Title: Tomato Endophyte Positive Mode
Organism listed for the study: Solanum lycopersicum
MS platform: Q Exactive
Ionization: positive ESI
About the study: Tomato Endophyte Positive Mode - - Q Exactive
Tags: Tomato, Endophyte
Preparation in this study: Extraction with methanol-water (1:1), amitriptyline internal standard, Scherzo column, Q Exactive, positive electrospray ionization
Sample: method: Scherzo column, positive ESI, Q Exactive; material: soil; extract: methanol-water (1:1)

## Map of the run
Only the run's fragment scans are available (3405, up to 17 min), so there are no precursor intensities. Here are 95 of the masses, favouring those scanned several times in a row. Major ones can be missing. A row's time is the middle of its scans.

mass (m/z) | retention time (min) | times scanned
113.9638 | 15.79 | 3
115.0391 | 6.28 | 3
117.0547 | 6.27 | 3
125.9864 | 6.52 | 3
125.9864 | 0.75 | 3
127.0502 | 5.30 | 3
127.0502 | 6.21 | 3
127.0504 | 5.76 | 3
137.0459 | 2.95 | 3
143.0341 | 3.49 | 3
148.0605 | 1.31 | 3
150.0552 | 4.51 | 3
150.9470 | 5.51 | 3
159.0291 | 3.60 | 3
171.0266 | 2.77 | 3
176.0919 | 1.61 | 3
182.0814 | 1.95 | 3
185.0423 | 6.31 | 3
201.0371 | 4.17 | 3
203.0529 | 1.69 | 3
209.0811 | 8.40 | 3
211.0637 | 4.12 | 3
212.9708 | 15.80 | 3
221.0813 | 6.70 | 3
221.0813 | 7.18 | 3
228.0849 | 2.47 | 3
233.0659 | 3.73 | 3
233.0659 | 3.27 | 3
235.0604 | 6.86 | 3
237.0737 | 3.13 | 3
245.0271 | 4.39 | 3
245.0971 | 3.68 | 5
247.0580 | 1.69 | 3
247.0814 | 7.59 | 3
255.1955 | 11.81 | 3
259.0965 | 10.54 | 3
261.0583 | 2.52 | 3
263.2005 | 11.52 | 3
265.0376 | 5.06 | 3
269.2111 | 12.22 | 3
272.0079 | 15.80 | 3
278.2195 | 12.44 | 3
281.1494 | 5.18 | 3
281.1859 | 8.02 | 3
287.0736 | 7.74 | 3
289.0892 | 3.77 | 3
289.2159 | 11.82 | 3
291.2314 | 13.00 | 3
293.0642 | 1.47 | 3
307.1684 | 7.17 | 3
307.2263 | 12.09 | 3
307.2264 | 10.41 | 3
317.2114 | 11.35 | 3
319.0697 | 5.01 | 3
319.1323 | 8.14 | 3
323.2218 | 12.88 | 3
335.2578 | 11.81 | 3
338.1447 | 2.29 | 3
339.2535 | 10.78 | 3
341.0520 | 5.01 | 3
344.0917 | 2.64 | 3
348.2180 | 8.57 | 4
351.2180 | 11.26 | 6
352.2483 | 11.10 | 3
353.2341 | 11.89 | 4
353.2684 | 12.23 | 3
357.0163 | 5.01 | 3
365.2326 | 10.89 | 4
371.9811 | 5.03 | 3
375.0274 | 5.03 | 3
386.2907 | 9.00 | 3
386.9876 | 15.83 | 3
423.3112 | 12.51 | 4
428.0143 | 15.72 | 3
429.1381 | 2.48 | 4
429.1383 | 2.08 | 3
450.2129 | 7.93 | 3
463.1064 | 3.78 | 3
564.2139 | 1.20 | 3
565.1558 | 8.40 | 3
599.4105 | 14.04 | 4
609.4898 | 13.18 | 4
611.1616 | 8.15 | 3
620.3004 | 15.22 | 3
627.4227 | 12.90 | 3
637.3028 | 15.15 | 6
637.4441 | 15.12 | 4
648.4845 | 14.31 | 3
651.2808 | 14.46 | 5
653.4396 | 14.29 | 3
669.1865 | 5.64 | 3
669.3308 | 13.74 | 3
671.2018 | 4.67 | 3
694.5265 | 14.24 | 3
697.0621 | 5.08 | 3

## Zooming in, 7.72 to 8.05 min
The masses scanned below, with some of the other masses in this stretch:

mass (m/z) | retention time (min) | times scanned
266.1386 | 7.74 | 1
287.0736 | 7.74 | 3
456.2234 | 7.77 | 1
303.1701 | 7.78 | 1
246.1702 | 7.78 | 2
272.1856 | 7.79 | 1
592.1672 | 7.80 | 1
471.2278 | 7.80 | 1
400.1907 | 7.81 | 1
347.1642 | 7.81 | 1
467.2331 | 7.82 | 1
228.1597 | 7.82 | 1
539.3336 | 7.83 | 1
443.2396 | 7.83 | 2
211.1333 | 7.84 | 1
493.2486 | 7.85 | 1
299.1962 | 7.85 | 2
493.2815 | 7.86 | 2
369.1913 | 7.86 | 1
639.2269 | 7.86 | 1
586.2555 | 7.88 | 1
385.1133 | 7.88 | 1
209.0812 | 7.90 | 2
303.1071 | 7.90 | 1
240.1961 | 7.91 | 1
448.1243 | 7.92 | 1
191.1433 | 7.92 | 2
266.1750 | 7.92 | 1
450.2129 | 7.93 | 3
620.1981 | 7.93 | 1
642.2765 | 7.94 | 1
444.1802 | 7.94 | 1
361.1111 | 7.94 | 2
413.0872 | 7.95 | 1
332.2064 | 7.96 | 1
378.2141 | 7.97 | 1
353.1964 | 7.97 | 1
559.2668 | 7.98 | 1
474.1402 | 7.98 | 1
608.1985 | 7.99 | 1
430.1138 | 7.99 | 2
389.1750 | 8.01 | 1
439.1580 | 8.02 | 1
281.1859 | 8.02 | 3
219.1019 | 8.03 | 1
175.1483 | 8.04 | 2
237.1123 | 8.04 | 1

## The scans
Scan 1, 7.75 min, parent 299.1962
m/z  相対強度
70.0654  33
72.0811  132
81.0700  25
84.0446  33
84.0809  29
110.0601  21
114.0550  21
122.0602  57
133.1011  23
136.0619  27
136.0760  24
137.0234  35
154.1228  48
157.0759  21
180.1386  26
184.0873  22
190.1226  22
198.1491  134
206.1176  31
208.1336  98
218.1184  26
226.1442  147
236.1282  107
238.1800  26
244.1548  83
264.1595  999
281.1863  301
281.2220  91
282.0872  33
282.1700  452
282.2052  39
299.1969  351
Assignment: Ion formula C15H27N2O4+; adduct and structure open.
Peak assignments: 72.0811 C4H10N+; 122.0602 C7H8NO+ (loss of C8H19NO3); 154.1228 C9H16NO+ (loss of C6H11NO3); 198.1491 C11H20NO2+ (loss of C4H7NO2); 208.1336 C12H18NO2+ (loss of C3H9NO2); 226.1442 C12H20NO3+ (loss of C3H7NO); 236.1282 C13H18NO3+; 244.1548 C12H22NO4+ (loss of C3H5N); 264.1595 C15H22NO3+ (loss of H2O + NH3); 281.1863 C15H25N2O3+ (loss of H2O); 282.1700 C15H24NO4+ (loss of NH3); 299.1969 C15H27N2O4+ (precursor)

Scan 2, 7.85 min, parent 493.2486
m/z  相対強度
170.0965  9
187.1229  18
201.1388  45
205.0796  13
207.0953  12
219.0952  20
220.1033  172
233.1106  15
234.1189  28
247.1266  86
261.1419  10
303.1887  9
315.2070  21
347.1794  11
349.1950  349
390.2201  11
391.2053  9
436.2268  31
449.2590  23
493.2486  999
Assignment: Ranked ion formulas (unconfirmed): C24H37N4O5S+ 0.11. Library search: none.

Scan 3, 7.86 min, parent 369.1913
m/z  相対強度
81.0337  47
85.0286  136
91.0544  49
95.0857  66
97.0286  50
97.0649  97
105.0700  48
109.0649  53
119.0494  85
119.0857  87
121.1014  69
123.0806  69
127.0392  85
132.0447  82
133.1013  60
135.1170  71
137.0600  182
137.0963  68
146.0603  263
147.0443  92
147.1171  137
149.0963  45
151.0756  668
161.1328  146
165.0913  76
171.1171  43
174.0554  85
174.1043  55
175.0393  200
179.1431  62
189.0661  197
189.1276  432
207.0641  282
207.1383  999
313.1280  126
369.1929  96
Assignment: Ion formula C19H29O7+; adduct and structure open.
Peak assignments: 81.0337 C5H5O+; 85.0286 C4H5O2+; 91.0544 C7H7+; 95.0857 C7H11+; 97.0286 C5H5O2+; 97.0649 C6H9O+; 105.0700 C8H9+; 109.0649 C7H9O+; 119.0494 C8H7O+; 119.0857 C9H11+; 121.1014 C9H13+; 123.0806 C8H11O+; 127.0392 C6H7O3+; 133.1013 C10H13+; 135.1170 C10H15+; 137.0600 C8H9O2+; 137.0963 C9H13O+; 147.0443 C9H7O2+; 147.1171 C11H15+; 149.0963 C10H13O+; 151.0756 C9H11O2+; 161.1328 C12H17+; 165.0913 C10H13O2+; 171.1171 C13H15+ (loss of C6H14O7); 175.0393 C10H7O3+; 179.1431 C12H19O+ (loss of C7H10O6); 189.1276 C13H17O+ (loss of C6H12O6); 207.1383 C13H19O2+ (loss of C6H10O5); 313.1280 C15H21O7+ (loss of C4H8); 369.1929 C19H29O7+ (precursor)

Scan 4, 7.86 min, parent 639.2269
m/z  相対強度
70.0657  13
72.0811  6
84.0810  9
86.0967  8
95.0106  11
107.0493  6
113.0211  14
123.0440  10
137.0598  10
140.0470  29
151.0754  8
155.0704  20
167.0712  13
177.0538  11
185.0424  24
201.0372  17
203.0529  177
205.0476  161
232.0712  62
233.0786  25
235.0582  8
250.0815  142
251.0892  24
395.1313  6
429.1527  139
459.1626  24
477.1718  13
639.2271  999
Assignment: Ion C28H40NaO15+, likely [M+Na]+ of C28H40O15; structure open.
Peak assignments: 95.0106 C3H4NaO2+; 113.0211 C3H6NaO3+; 123.0440 C7H7O2+; 137.0598 C8H9O2+; 140.0470 C7H8O3+•; 151.0754 C9H11O2+; 155.0704 C8H11O3+; 167.0712 C9H11O3+; 185.0424 C6H10NaO5+; 201.0372 C6H10NaO6+; 203.0529 C6H12NaO6+; 205.0476 C9H10NaO4+; 232.0712 C11H13NaO4+•; 233.0786 C11H14NaO4+; 235.0582 C10H12NaO5+; 250.0815 C11H15NaO5+•; 251.0892 C11H16NaO5+; 429.1527 C21H26NaO8+; 459.1626 C22H28NaO9+ (loss of C6H12O6); 477.1718 C22H30NaO10+ (loss of C6H10O5); 639.2271 C28H40NaO15+ (precursor)

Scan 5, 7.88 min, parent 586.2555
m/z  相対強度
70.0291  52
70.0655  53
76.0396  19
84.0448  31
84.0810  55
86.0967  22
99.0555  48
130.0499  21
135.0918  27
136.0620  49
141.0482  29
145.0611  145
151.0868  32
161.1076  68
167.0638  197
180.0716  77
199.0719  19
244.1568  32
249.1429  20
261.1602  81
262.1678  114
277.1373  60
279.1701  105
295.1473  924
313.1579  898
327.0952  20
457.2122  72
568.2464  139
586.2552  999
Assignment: Losses from the precursor: H2O to 568.2464. By mass alone: 161.1076 C10H13N2+, 145.0611 C5H9N2O3+, 136.0620 C5H6N5+, 99.0555 C4H7N2O+, 84.0810 C5H10N+, 70.0655 C4H8N+, 70.0291 C3H4NO+. Ranked ion formulas (unconfirmed): C25H40N5O9S+ 0.09. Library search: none.

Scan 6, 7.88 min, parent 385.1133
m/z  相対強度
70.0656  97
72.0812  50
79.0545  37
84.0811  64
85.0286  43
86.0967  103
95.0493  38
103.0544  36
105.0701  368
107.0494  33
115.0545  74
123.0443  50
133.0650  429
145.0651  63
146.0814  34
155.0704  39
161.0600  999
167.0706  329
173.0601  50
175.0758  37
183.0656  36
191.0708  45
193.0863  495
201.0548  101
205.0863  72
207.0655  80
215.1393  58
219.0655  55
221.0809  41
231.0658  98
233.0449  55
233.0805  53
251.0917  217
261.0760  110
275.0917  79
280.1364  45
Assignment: By mass alone: 123.0443 C7H7O2+, 115.0545 C9H7+, 105.0701 C8H9+, 86.0967 C5H12N+, 84.0811 C5H10N+, 72.0812 C4H10N+, 70.0656 C4H8N+. No confident formula. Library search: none.

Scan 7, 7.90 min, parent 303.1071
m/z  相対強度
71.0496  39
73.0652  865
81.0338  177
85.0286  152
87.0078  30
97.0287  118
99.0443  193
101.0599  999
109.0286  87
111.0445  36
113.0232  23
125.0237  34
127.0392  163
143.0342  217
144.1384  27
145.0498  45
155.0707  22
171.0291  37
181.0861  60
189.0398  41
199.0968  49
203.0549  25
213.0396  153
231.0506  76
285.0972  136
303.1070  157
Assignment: Ion formula C13H19O8+; adduct and structure open.
Peak assignments: 73.0652 C4H9O+; 81.0338 C5H5O+; 85.0286 C4H5O2+; 97.0287 C5H5O2+; 99.0443 C5H7O2+; 101.0599 C5H9O2+; 109.0286 C6H5O2+ (loss of C7H14O6); 127.0392 C6H7O3+ (loss of C7H12O5); 143.0342 C6H7O4+ (loss of C7H12O4); 145.0498 C6H9O4+ (loss of C7H10O4); 181.0861 C10H13O3+ (loss of C3H6O5); 189.0398 C7H9O6+ (loss of C6H10O2); 199.0968 C10H15O4+ (loss of C3H4O4); 213.0396 C9H9O6+ (loss of C4H10O2); 231.0506 C9H11O7+ (loss of C4H8O); 285.0972 C13H17O7+ (loss of H2O); 303.1070 C13H19O8+ (precursor)

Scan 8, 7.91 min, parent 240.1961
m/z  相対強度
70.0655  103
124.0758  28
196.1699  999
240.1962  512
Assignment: Ion formula C14H26NO2+; adduct and structure open.
Peak assignments: 70.0655 C4H8N+ (loss of C10H18O2); 196.1699 C12H22NO+ (loss of C2H4O); 240.1962 C14H26NO2+ (precursor)

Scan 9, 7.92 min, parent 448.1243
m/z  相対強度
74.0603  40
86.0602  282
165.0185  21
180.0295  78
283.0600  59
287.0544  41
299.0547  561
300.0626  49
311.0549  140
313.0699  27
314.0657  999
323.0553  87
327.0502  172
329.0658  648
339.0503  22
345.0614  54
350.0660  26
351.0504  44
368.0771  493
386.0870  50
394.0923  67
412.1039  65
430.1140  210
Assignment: Ion formula C21H22NO10+; adduct and structure open.
Peak assignments: 86.0602 C4H8NO+; 180.0295 C8H6NO4+; 283.0600 C16H11O5+ (loss of C5H11NO5); 287.0544 C15H11O6+ (loss of C6H11NO4); 299.0547 C16H11O6+ (loss of C5H11NO4); 311.0549 C17H11O6+ (loss of C4H11NO4); 314.0657 C16H12NO6+ (loss of C5H10O4); 323.0553 C18H11O6+; 327.0502 C17H11O7+ (loss of C4H11NO3); 329.0658 C17H13O7+ (loss of C4H9NO3); 345.0614 C17H13O8+ (loss of C4H9NO2); 351.0504 C19H11O7+; 368.0771 C19H14NO7+; 386.0870 C19H16NO8+ (loss of C2H6O2); 394.0923 C21H16NO7+ (loss of 3 H2O); 412.1039 C21H18NO8+ (loss of 2 H2O); 430.1140 C21H20NO9+ (loss of H2O)

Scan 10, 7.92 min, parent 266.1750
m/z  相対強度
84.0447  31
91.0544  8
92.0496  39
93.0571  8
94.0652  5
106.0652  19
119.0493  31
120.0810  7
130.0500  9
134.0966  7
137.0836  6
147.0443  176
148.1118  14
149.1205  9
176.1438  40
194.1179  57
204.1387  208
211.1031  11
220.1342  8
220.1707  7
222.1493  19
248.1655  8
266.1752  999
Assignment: Ion formula C15H24NO3+; adduct and structure open.
Peak assignments: 84.0447 C4H6NO+ (loss of C11H18O2); 92.0496 C6H6N+ (loss of C9H18O3); 106.0652 C7H8N+ (loss of C8H16O3); 119.0493 C8H7O+ (loss of C7H17NO2); 130.0500 C5H8NO3+ (loss of C10H16); 148.1118 C10H14N+ (loss of C5H10O3); 176.1438 C12H18N+ (loss of C3H6O3); 194.1179 C11H16NO2+ (loss of C4H8O); 204.1387 C13H18NO+ (loss of C2H6O2); 222.1493 C13H20NO2+ (loss of C2H4O); 266.1752 C15H24NO3+ (precursor)

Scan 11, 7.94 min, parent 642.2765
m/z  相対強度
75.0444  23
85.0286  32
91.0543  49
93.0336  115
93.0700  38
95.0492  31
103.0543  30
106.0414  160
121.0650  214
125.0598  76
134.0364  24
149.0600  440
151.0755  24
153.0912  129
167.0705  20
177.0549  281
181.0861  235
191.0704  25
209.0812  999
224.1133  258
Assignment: Ion formula C30H44NO14+; adduct and structure open.
Peak assignments: 91.0543 C7H7+; 93.0336 C6H5O+; 106.0414 C7H6O+•; 121.0650 C8H9O+; 125.0598 C7H9O2+; 149.0600 C9H9O2+; 153.0912 C9H13O2+; 177.0549 C10H9O3+; 181.0861 C10H13O3+; 209.0812 C11H13O4+; 224.1133 C8H18NO6+

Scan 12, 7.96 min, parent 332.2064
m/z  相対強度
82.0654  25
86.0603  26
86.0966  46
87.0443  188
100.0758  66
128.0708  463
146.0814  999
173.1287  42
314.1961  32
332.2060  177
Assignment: Formula C16H29NO6 ([M+H]+), rings plus double bonds: 3. No structure assigned.
Peak assignments: 86.0966 C5H12N+; 87.0443 C4H7O2+; 100.0758 C5H10NO+; 128.0708 C6H10NO2+; 146.0814 C6H12NO3+ (loss of C10H18O3); 332.2060 C16H30NO6+ (precursor)

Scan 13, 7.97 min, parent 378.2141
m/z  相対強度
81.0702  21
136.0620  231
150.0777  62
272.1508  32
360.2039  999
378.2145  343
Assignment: Formula only (level 4): C18H27N5O4, [M+H]+.
Peak assignments: 136.0620 C5H6N5+; 150.0777 C6H8N5+; 360.2039 C18H26N5O3+ (loss of H2O); 378.2145 C18H28N5O4+ (precursor)

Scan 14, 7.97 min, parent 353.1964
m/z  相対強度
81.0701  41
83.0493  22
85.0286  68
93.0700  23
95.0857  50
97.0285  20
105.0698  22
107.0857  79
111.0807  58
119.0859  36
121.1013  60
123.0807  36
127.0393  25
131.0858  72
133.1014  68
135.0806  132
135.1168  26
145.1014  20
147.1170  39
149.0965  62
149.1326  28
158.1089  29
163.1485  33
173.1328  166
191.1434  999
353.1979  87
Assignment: Ion formula C19H29O6+; adduct and structure open.
Peak assignments: 81.0701 C6H9+; 85.0286 C4H5O2+; 95.0857 C7H11+; 107.0857 C8H11+; 111.0807 C7H11O+; 121.1013 C9H13+; 131.0858 C10H11+; 133.1014 C10H13+; 135.0806 C9H11O+; 149.0965 C10H13O+; 173.1328 C13H17+ (loss of C6H12O6); 191.1434 C13H19O+ (loss of C6H10O5); 353.1979 C19H29O6+ (precursor)

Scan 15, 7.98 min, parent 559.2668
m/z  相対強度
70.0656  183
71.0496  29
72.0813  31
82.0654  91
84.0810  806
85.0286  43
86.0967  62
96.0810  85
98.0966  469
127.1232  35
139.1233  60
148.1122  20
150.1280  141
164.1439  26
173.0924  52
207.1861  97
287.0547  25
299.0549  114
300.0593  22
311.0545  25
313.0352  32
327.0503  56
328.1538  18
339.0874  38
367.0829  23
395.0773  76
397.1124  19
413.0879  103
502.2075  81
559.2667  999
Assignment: By mass alone: 173.0924 C7H13N2O3+, 150.1280 C10H16N+, 139.1233 C8H15N2+, 98.0966 C6H12N+, 96.0810 C6H10N+, 86.0967 C5H12N+, 85.0286 C4H5O2+, 84.0810 C5H10N+, 82.0654 C5H8N+, 70.0656 C4H8N+. No confident formula. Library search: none.

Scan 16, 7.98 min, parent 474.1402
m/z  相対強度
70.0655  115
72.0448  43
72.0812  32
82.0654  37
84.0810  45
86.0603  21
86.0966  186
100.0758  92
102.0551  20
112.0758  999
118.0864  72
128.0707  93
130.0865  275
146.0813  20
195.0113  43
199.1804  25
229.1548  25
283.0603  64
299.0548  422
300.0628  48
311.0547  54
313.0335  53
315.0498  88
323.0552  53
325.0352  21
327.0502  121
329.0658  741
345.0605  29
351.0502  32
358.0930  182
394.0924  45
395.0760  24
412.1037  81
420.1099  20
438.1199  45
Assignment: Ion formula C23H24NO10+; adduct and structure open.
Peak assignments: 70.0655 C4H8N+; 72.0448 C3H6NO+; 84.0810 C5H10N+; 86.0966 C5H12N+; 100.0758 C5H10NO+; 112.0758 C6H10NO+; 118.0864 C5H12NO2+; 128.0707 C6H10NO2+; 130.0865 C6H12NO2+; 283.0603 C16H11O5+ (loss of C7H13NO5); 299.0548 C16H11O6+ (loss of C7H13NO4); 311.0547 C17H11O6+ (loss of C6H13NO4); 313.0335 C16H9O7+ (loss of C7H15NO3); 315.0498 C16H11O7+ (loss of C7H13NO3); 323.0552 C18H11O6+ (loss of C5H13NO4); 327.0502 C17H11O7+ (loss of C6H13NO3); 329.0658 C17H13O7+ (loss of C6H11NO3); 358.0930 C18H16NO7+ (loss of C5H8O3); 394.0924 C21H16NO7+; 412.1037 C21H18NO8+ (loss of C2H6O2); 438.1199 C23H20NO8+ (loss of 2 H2O)

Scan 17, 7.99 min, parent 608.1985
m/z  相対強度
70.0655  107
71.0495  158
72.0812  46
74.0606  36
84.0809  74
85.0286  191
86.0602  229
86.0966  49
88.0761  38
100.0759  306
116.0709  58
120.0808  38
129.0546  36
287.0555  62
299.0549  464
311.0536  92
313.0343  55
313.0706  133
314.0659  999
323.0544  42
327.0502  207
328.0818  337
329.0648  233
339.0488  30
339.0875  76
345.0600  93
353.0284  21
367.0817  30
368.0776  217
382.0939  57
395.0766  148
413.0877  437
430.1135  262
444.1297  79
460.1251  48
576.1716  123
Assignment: Ion C28H34NO14+, likely [M+H]+ of C28H33NO14; structure open.
Peak assignments: 70.0655 C4H8N+; 71.0495 C4H7O+; 72.0812 C4H10N+; 84.0809 C5H10N+; 85.0286 C4H5O2+; 86.0602 C4H8NO+; 86.0966 C5H12N+; 100.0759 C5H10NO+; 116.0709 C5H10NO2+; 287.0555 C15H11O6+; 299.0549 C16H11O6+; 313.0343 C16H9O7+; 313.0706 C17H13O6+; 314.0659 C16H12NO6+; 323.0544 C18H11O6+; 327.0502 C17H11O7+; 328.0818 C17H14NO6+; 329.0648 C17H13O7+; 339.0875 C19H15O6+; 345.0600 C17H13O8+; 368.0776 C19H14NO7+; 382.0939 C20H16NO7+; 413.0877 C21H17O9+ (loss of C7H17NO5); 430.1135 C21H20NO9+ (loss of C7H14O5); 444.1297 C22H22NO9+ (loss of C6H12O5); 460.1251 C22H22NO10+ (loss of C6H12O4); 576.1716 C27H30NO13+ (loss of CH4O)

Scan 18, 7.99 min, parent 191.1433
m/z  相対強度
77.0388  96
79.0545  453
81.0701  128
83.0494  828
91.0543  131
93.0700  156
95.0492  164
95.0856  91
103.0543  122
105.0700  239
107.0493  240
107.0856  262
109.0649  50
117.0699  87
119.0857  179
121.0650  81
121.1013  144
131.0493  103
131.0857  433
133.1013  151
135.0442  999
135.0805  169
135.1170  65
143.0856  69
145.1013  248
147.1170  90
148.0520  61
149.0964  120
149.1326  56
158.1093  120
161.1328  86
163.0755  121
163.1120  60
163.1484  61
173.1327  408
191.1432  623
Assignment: Ion formula C13H19O+; adduct and structure open.
Peak assignments: 77.0388 C6H5+ (loss of C7H14O); 79.0545 C6H7+ (loss of C7H12O); 81.0701 C6H9+ (loss of C7H10O); 83.0494 C5H7O+ (loss of C8H12); 91.0543 C7H7+ (loss of C6H12O); 93.0700 C7H9+ (loss of C6H10O); 95.0492 C6H7O+ (loss of C7H12); 95.0856 C7H11+ (loss of C6H8O); 103.0543 C8H7+ (loss of C5H12O); 105.0700 C8H9+ (loss of C5H10O); 107.0493 C7H7O+ (loss of C6H12); 107.0856 C8H11+ (loss of C5H8O); 109.0649 C7H9O+ (loss of C6H10); 117.0699 C9H9+ (loss of C4H10O); 119.0857 C9H11+ (loss of C4H8O); 121.0650 C8H9O+ (loss of C5H10); 121.1013 C9H13+ (loss of C4H6O); 131.0857 C10H11+ (loss of C3H8O); 133.1013 C10H13+ (loss of C3H6O); 135.0805 C9H11O+ (loss of C4H8); 135.1170 C10H15+ (loss of C3H4O); 143.0856 C11H11+; 145.1013 C11H13+ (loss of C2H6O); 147.1170 C11H15+ (loss of C2H4O); 149.0964 C10H13O+ (loss of C3H6); 149.1326 C11H17+ (loss of C2H2O); 158.1093 C12H14+•; 161.1328 C12H17+ (loss of CH2O); 163.1120 C11H15O+ (loss of C2H4); 163.1484 C12H19+ (loss of CO); 173.1327 C13H17+ (loss of H2O); 191.1432 C13H19O+ (precursor)

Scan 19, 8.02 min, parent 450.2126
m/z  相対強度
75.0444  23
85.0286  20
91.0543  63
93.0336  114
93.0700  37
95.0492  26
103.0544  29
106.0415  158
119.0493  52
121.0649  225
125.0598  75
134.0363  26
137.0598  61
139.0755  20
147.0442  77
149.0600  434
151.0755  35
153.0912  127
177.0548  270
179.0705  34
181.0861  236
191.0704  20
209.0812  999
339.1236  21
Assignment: Ion C23H32NO8+, likely [M+NH4]+ of C23H28O8; structure open.
Peak assignments: 91.0543 C7H7+; 93.0336 C6H5O+; 106.0415 C7H6O+•; 119.0493 C8H7O+; 121.0649 C8H9O+; 125.0598 C7H9O2+; 137.0598 C8H9O2+; 147.0442 C9H7O2+; 149.0600 C9H9O2+; 153.0912 C9H13O2+; 177.0548 C10H9O3+; 181.0861 C10H13O3+; 209.0812 C11H13O4+

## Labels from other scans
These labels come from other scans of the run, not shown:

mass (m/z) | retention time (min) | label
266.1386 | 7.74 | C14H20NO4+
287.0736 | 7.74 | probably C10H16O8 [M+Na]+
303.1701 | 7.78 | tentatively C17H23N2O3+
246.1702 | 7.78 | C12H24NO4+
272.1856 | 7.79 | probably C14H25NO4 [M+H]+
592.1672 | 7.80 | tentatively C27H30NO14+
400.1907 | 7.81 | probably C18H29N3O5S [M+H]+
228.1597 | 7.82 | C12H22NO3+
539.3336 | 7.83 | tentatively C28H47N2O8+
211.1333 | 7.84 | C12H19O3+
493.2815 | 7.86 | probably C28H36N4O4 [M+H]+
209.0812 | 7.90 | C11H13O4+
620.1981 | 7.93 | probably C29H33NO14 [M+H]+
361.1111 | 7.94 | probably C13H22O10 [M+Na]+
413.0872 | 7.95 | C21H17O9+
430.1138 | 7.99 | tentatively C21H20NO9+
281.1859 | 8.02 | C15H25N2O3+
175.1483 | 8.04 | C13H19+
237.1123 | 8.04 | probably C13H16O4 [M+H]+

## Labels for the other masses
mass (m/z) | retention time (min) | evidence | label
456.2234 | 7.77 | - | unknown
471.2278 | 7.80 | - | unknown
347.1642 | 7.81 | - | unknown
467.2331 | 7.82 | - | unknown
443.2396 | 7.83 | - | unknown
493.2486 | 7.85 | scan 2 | unknown
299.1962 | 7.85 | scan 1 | C15H27N2O4+
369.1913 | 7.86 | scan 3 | C19H29O7+
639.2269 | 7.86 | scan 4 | probably C28H40O15 [M+Na]+
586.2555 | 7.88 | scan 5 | unknown
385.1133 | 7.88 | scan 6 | unknown
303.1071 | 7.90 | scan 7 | C13H19O8+
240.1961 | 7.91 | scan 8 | C14H26NO2+
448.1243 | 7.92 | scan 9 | C21H22NO10+
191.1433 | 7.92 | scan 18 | C13H19O+
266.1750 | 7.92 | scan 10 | C15H24NO3+
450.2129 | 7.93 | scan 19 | probably C23H28O8 [M+NH4]+
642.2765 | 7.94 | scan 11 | C30H44NO14+
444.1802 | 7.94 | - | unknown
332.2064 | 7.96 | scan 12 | probably C16H29NO6 [M+H]+
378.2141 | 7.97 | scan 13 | probably C18H27N5O4 [M+H]+
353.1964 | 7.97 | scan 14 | C19H29O6+
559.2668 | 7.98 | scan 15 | unknown
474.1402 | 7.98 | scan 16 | C23H24NO10+
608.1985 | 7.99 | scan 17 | probably C28H33NO14 [M+H]+
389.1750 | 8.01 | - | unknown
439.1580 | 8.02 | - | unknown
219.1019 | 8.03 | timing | probably [M+H-H2O]+ of the molecule that gives 237.1123 (C13H16O4)

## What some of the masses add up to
- At 8.04 min, 2 masses probably come from one molecule, C13H16O4: 237.1123 [M+H]+ and 219.1019 [M+H-H2O]+.